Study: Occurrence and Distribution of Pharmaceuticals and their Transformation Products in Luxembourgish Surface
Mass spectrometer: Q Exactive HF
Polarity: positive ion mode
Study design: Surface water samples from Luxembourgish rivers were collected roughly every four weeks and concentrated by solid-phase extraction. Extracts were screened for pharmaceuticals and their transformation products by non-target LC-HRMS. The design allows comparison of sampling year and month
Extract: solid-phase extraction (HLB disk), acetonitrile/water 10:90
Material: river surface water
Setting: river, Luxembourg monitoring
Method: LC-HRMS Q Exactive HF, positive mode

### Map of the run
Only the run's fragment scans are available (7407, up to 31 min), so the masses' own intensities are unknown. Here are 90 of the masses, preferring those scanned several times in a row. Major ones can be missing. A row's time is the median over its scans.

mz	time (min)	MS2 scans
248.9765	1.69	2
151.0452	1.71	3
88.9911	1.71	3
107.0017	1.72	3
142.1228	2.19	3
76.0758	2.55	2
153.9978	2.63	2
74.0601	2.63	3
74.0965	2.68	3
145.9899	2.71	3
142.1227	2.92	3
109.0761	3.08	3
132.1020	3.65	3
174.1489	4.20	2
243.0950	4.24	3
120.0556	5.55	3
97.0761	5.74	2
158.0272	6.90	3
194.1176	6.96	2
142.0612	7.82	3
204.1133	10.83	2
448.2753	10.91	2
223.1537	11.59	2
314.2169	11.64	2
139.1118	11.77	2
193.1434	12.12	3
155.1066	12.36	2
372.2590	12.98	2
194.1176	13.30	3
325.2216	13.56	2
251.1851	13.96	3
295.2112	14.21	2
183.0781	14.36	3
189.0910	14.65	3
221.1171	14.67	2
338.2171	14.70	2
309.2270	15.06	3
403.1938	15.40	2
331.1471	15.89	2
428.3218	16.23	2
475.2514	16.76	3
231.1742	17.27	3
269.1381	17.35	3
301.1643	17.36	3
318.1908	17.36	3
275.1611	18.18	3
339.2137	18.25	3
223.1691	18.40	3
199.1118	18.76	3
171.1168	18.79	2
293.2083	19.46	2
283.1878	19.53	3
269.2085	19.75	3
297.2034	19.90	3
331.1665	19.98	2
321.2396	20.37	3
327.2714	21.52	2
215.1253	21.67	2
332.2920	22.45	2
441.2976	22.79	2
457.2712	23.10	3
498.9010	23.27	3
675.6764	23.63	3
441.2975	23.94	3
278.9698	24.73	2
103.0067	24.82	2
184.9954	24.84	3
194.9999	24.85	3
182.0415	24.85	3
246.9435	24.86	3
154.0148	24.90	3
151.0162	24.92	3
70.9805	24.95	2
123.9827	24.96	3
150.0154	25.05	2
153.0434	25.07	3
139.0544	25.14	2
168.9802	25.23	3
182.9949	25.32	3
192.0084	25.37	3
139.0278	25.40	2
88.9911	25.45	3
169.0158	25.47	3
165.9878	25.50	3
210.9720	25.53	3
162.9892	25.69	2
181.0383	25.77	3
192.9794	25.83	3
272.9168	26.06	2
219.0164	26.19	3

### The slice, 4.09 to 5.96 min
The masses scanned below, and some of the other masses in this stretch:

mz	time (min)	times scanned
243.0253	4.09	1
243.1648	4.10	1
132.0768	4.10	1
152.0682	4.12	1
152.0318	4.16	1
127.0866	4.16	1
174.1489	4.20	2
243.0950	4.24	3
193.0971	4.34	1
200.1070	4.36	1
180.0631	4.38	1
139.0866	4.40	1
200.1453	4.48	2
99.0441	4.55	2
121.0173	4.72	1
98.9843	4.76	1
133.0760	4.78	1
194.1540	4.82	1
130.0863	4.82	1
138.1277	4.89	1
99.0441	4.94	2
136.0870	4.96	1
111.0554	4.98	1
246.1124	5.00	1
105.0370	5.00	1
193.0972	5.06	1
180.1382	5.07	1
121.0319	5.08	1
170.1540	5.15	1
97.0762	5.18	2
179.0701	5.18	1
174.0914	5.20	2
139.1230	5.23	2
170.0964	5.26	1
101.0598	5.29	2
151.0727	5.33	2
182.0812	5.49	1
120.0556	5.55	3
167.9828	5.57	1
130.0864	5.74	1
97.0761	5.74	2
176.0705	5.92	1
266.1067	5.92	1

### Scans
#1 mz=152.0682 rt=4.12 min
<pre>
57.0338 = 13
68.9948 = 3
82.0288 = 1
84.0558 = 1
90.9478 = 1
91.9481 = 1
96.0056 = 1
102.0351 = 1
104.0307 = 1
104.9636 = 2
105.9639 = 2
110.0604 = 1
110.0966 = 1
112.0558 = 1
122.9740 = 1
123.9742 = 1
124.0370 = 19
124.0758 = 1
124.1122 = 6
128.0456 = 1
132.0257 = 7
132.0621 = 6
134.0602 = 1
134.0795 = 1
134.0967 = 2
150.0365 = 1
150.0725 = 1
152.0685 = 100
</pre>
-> Composition C6H11NNaO2+; not identified further. This ion alone may not settle the call.
Peak assignments:
57.0338 C3H5O+ (C3H6NNaO lost)
68.9948 CH2NaO2+ (C5H9N lost)
82.0288 C4H4NO+
96.0056 C2H3NNaO2+ (C4H8 lost)
110.0604 C6H8NO+
124.0370 C4H7NNaO2+ (C2H4 lost)
152.0685 C6H11NNaO2+ precursor

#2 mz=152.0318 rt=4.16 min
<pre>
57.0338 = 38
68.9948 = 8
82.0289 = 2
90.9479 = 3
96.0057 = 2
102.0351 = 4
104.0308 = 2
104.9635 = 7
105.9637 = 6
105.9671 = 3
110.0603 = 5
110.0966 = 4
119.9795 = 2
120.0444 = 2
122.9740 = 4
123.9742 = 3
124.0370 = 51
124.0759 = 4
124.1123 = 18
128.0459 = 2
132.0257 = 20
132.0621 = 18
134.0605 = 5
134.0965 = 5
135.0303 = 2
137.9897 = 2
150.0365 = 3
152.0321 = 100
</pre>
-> Composition C5H7NNaO3+; not identified further. This ion alone may not settle the call.
Peak assignments:
57.0338 C3H5O+ (C2H2NNaO2 lost)
68.9948 CH2NaO2+ (C4H5NO lost)
124.0370 C4H7NNaO2+ (CO lost)
152.0321 C5H7NNaO3+ precursor

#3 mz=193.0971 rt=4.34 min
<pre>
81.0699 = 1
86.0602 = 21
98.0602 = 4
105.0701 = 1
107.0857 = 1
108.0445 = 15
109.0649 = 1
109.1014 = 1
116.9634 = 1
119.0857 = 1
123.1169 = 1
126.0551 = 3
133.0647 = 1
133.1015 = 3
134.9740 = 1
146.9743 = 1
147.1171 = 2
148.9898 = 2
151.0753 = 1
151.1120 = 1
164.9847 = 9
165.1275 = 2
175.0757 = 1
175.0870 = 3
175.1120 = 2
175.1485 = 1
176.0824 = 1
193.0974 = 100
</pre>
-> Composition C10H13N2O2+; not identified further.
Peak assignments:
81.0699 C6H9+
86.0602 C4H8NO+
98.0602 C5H8NO+ (C5H5NO lost)
105.0701 C8H9+ (C2H4N2O2 lost)
107.0857 C8H11+ (C2H2N2O2 lost)
108.0445 C6H6NO+ (C4H7NO lost)
109.1014 C8H13+ (C2N2O2 lost)
119.0857 C9H11+ (CH2N2O2 lost)
126.0551 C6H8NO2+ (C4H5N lost)
175.0870 C10H11N2O+ (H2O lost)
193.0974 C10H13N2O2+ precursor

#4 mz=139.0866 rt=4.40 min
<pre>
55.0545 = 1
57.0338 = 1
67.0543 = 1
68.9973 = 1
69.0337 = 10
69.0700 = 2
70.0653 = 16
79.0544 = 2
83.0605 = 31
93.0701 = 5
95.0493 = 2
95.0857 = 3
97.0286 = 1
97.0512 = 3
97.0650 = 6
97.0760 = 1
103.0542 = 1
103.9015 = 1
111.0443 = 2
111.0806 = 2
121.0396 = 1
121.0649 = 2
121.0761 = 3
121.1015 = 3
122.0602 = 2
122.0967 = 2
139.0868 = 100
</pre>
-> Composition C7H11N2O+; not identified further.
Peak assignments:
69.0337 C4H5O+ (C3H6N2 lost)
69.0700 C5H9+ (C2H2N2O lost)
70.0653 C4H8N+ (C3H3NO lost)
79.0544 C6H7+ (CH4N2O lost)
83.0605 C4H7N2+ (C3H4O lost)
95.0493 C6H7O+ (CH4N2 lost)
97.0650 C6H9O+ (CH2N2 lost)
97.0760 C5H9N2+ (C2H2O lost)
121.0761 C7H9N2+ (H2O lost)
122.0602 C7H8NO+ (NH3 lost)
139.0868 C7H11N2O+ precursor

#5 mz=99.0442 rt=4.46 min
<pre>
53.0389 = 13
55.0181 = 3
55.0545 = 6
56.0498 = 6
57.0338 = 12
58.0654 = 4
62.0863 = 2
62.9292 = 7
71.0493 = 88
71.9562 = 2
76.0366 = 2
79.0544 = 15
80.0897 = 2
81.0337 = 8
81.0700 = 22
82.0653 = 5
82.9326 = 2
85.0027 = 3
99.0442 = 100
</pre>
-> Composition C5H7O2+; not identified further.
Peak assignments:
53.0389 C4H5+ (CH2O2 lost)
55.0545 C4H7+ (CO2 lost)
57.0338 C3H5O+ (C2H2O lost)
71.0493 C4H7O+ (CO lost)
81.0337 C5H5O+ (H2O lost)
99.0442 C5H7O2+ precursor

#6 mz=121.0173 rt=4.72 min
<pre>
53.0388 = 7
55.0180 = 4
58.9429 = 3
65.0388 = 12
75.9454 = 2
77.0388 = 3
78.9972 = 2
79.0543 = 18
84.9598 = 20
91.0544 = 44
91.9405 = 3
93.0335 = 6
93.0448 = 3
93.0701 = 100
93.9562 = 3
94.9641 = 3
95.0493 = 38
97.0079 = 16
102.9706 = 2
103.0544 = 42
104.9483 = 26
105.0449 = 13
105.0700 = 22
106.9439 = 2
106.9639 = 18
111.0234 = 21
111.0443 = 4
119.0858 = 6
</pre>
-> No formula scored well. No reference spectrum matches.

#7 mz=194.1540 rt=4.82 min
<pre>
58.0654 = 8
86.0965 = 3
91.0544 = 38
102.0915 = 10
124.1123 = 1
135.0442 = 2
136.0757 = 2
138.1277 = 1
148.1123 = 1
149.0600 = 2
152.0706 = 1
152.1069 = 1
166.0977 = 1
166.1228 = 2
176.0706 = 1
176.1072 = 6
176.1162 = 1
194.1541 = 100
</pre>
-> Composition C12H20NO+; not identified further. Class: Benzene and substituted derivatives.
Possible structures for C12H20NO [M]+ (probability):
benzyl-(2-hydroxypropyl)-dimethylazanium, CC(O)C[N+](C)(C)Cc1ccccc1 (0.43)
benzyl-(3-hydroxypropyl)-dimethylazanium, C[N+](C)(CCCO)Cc1ccccc1 (0.05)
none of these (0.52)
Peak assignments:
58.0654 C3H8N+
86.0965 C5H12N+
91.0544 C7H7+
102.0915 C5H12NO+ (C7H8 lost)
136.0757 C8H10NO+ (C4H10 lost)
166.1228 C10H16NO+ (C2H4 lost)
194.1541 C12H20NO+ precursor

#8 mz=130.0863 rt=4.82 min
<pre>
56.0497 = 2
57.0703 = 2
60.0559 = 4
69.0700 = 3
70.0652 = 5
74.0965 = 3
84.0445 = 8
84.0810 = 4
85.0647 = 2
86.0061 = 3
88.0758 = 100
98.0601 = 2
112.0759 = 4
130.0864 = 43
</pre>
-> C6H12NO2+; most likely C6H11NO2 as [M+H]+. No structure assigned.
Peak assignments:
70.0652 C4H8N+ (C2H4O2 lost)
84.0445 C4H6NO+ (C2H6O lost)
88.0758 C4H10NO+ (C2H2O lost)
130.0864 C6H12NO2+ precursor

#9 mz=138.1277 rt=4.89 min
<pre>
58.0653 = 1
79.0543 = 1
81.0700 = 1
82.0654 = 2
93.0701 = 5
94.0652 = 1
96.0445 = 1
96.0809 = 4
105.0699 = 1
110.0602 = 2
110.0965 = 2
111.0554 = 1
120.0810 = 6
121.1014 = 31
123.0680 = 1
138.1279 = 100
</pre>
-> Composition C9H16N+; not identified further.
Peak assignments:
81.0700 C6H9+ (C3H7N lost)
82.0654 C5H8N+ (C4H8 lost)
93.0701 C7H9+ (C2H7N lost)
96.0809 C6H10N+ (C3H6 lost)
110.0965 C7H12N+ (C2H4 lost)
121.1014 C9H13+ (NH3 lost)
138.1279 C9H16N+ precursor

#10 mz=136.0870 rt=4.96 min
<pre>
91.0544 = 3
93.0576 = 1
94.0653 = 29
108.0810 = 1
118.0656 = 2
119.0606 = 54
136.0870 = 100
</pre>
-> Composition C7H10N3+; not identified further.
Peak assignments:
94.0653 C6H8N+ (CH2N2 lost)
119.0606 C7H7N2+ (NH3 lost)
136.0870 C7H10N3+ precursor

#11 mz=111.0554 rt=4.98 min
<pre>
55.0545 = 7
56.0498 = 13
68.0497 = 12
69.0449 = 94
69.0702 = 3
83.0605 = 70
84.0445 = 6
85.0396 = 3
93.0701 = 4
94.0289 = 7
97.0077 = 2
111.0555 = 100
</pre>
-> Composition C5H7N2O+; not identified further.
Peak assignments:
55.0545 C4H7+ (CN2O lost)
56.0498 C3H6N+ (C2HNO lost)
68.0497 C4H6N+ (HNCO lost)
69.0449 C3H5N2+ (C2H2O lost)
83.0605 C4H7N2+ (CO lost)
84.0445 C4H6NO+ (HCN lost)
94.0289 C5H4NO+ (NH3 lost)
111.0555 C5H7N2O+ precursor

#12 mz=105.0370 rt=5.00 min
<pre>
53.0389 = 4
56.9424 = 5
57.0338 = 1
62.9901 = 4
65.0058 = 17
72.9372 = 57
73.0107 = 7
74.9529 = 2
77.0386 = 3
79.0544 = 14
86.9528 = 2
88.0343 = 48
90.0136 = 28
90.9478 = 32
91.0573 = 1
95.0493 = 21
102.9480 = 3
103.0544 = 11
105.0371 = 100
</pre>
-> Best ion formula, uncertain: C4H9OS+. This spectrum alone may not be enough to confirm it.

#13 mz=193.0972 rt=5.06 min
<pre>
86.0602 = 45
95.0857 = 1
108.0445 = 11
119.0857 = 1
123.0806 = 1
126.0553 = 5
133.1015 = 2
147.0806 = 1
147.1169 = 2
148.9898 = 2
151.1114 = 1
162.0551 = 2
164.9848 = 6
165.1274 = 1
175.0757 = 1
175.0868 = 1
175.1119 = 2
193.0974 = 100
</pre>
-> Composition C10H13N2O2+; not identified further.
Peak assignments:
86.0602 C4H8NO+
108.0445 C6H6NO+ (C4H7NO lost)
126.0553 C6H8NO2+ (C4H5N lost)
162.0551 C9H8NO2+ (CH5N lost)
193.0974 C10H13N2O2+ precursor

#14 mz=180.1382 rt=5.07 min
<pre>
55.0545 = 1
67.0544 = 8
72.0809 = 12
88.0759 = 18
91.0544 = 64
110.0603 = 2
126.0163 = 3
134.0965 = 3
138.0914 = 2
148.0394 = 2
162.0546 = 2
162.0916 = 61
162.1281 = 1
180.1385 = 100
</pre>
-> Composition C11H18NO+; not identified further. Class: Benzene and substituted derivatives.
Peak assignments:
67.0544 C5H7+
72.0809 C4H10N+
88.0759 C4H10NO+ (C7H8 lost)
91.0544 C7H7+ (C4H11NO lost)
134.0965 C9H12N+ (C2H6O lost)
180.1385 C11H18NO+ precursor

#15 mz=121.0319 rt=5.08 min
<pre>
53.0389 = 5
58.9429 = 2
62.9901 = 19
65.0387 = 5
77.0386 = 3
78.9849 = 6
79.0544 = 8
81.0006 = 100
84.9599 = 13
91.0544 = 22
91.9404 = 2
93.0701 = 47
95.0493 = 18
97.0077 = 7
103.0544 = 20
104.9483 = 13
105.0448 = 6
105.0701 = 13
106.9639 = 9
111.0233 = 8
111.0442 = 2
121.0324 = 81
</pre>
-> Best ion formula, uncertain: C4H9O2S+.

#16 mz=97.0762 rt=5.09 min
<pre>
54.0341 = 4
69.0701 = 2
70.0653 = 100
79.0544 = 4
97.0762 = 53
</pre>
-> C5H9N2+; most likely C5H8N2 as [M+H]+. No structure assigned.
Possible structures for C5H8N2 [M+H]+ (probability):
pyrrolidine-2-carbonitrile, N#CC1CCCN1 (0.30)
none of these (0.70)
Peak assignments:
54.0341 C3H4N+ (C2H5N lost)
70.0653 C4H8N+ (HCN lost)
97.0762 C5H9N2+ precursor

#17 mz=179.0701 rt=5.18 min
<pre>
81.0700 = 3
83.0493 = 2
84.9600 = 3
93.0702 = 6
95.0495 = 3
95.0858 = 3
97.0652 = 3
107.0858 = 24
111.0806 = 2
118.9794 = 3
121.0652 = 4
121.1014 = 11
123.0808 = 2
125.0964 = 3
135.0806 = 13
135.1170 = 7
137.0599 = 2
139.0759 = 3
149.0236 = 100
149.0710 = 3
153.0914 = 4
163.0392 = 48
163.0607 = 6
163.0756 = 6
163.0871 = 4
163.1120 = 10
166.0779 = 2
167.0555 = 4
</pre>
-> C10H11O3+; most likely C10H10O3 as [M+H]+. No structure assigned.
Peak assignments:
93.0702 C7H9+ (C3H2O3 lost)
107.0858 C8H11+ (C2O3 lost)
121.0652 C8H9O+ (C2H2O2 lost)
135.0806 C9H11O+ (CO2 lost)
149.0236 C8H5O3+ (C2H6 lost)
163.0392 C9H7O3+ (CH4 lost)

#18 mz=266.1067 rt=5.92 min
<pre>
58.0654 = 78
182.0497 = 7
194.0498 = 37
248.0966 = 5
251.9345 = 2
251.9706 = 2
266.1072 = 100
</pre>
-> C11H16N5OS+; most likely C11H15N5OS as [M+H]+. No structure assigned.
Possible structures for C11H15N5OS [M+H]+ (probability):
CSc1nc(NCC=C(C)CO)c2[nH]cnc2n1 (0.49)
none of these (0.51)
Peak assignments:
58.0654 C3H8N+
182.0497 C6H8N5S+ (C5H8O lost)
194.0498 C7H8N5S+ (C4H8O lost)
248.0966 C11H14N5S+ (H2O lost)
266.1072 C11H16N5OS+ precursor

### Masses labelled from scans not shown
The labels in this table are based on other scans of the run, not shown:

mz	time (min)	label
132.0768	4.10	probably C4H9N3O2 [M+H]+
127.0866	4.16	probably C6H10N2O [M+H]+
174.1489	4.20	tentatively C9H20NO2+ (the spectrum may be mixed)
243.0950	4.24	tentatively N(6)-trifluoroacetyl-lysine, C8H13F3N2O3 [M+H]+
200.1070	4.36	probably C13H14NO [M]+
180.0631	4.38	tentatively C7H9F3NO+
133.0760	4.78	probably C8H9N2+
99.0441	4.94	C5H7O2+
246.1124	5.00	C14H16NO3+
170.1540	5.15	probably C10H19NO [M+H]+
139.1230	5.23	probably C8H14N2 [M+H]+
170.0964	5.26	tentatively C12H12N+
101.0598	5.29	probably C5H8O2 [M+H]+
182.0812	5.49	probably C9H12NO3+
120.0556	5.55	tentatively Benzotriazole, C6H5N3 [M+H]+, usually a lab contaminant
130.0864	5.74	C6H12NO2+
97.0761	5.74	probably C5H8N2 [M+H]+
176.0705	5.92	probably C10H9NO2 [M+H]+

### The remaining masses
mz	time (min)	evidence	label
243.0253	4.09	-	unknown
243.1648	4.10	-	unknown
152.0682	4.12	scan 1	probably C6H11NNaO2+
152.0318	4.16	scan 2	probably C5H7NNaO3+
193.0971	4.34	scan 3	C10H13N2O2+
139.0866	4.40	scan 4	C7H11N2O+
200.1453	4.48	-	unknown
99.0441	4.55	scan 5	C5H7O2+
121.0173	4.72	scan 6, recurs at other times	unknown (perhaps background, or a peak's tail)
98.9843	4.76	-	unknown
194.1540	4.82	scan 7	C12H20NO+
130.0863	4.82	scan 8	probably C6H11NO2 [M+H]+
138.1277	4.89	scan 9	C9H16N+
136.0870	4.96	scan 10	C7H10N3+
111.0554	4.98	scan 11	C5H7N2O+
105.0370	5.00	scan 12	tentatively C4H9OS+
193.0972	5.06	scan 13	C10H13N2O2+
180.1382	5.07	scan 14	C11H18NO+
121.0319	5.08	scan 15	tentatively C4H9O2S+
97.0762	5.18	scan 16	probably C5H8N2 [M+H]+
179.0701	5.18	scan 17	probably C10H10O3 [M+H]+
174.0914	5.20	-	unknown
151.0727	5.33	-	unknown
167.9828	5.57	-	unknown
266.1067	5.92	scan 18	probably C11H15N5OS [M+H]+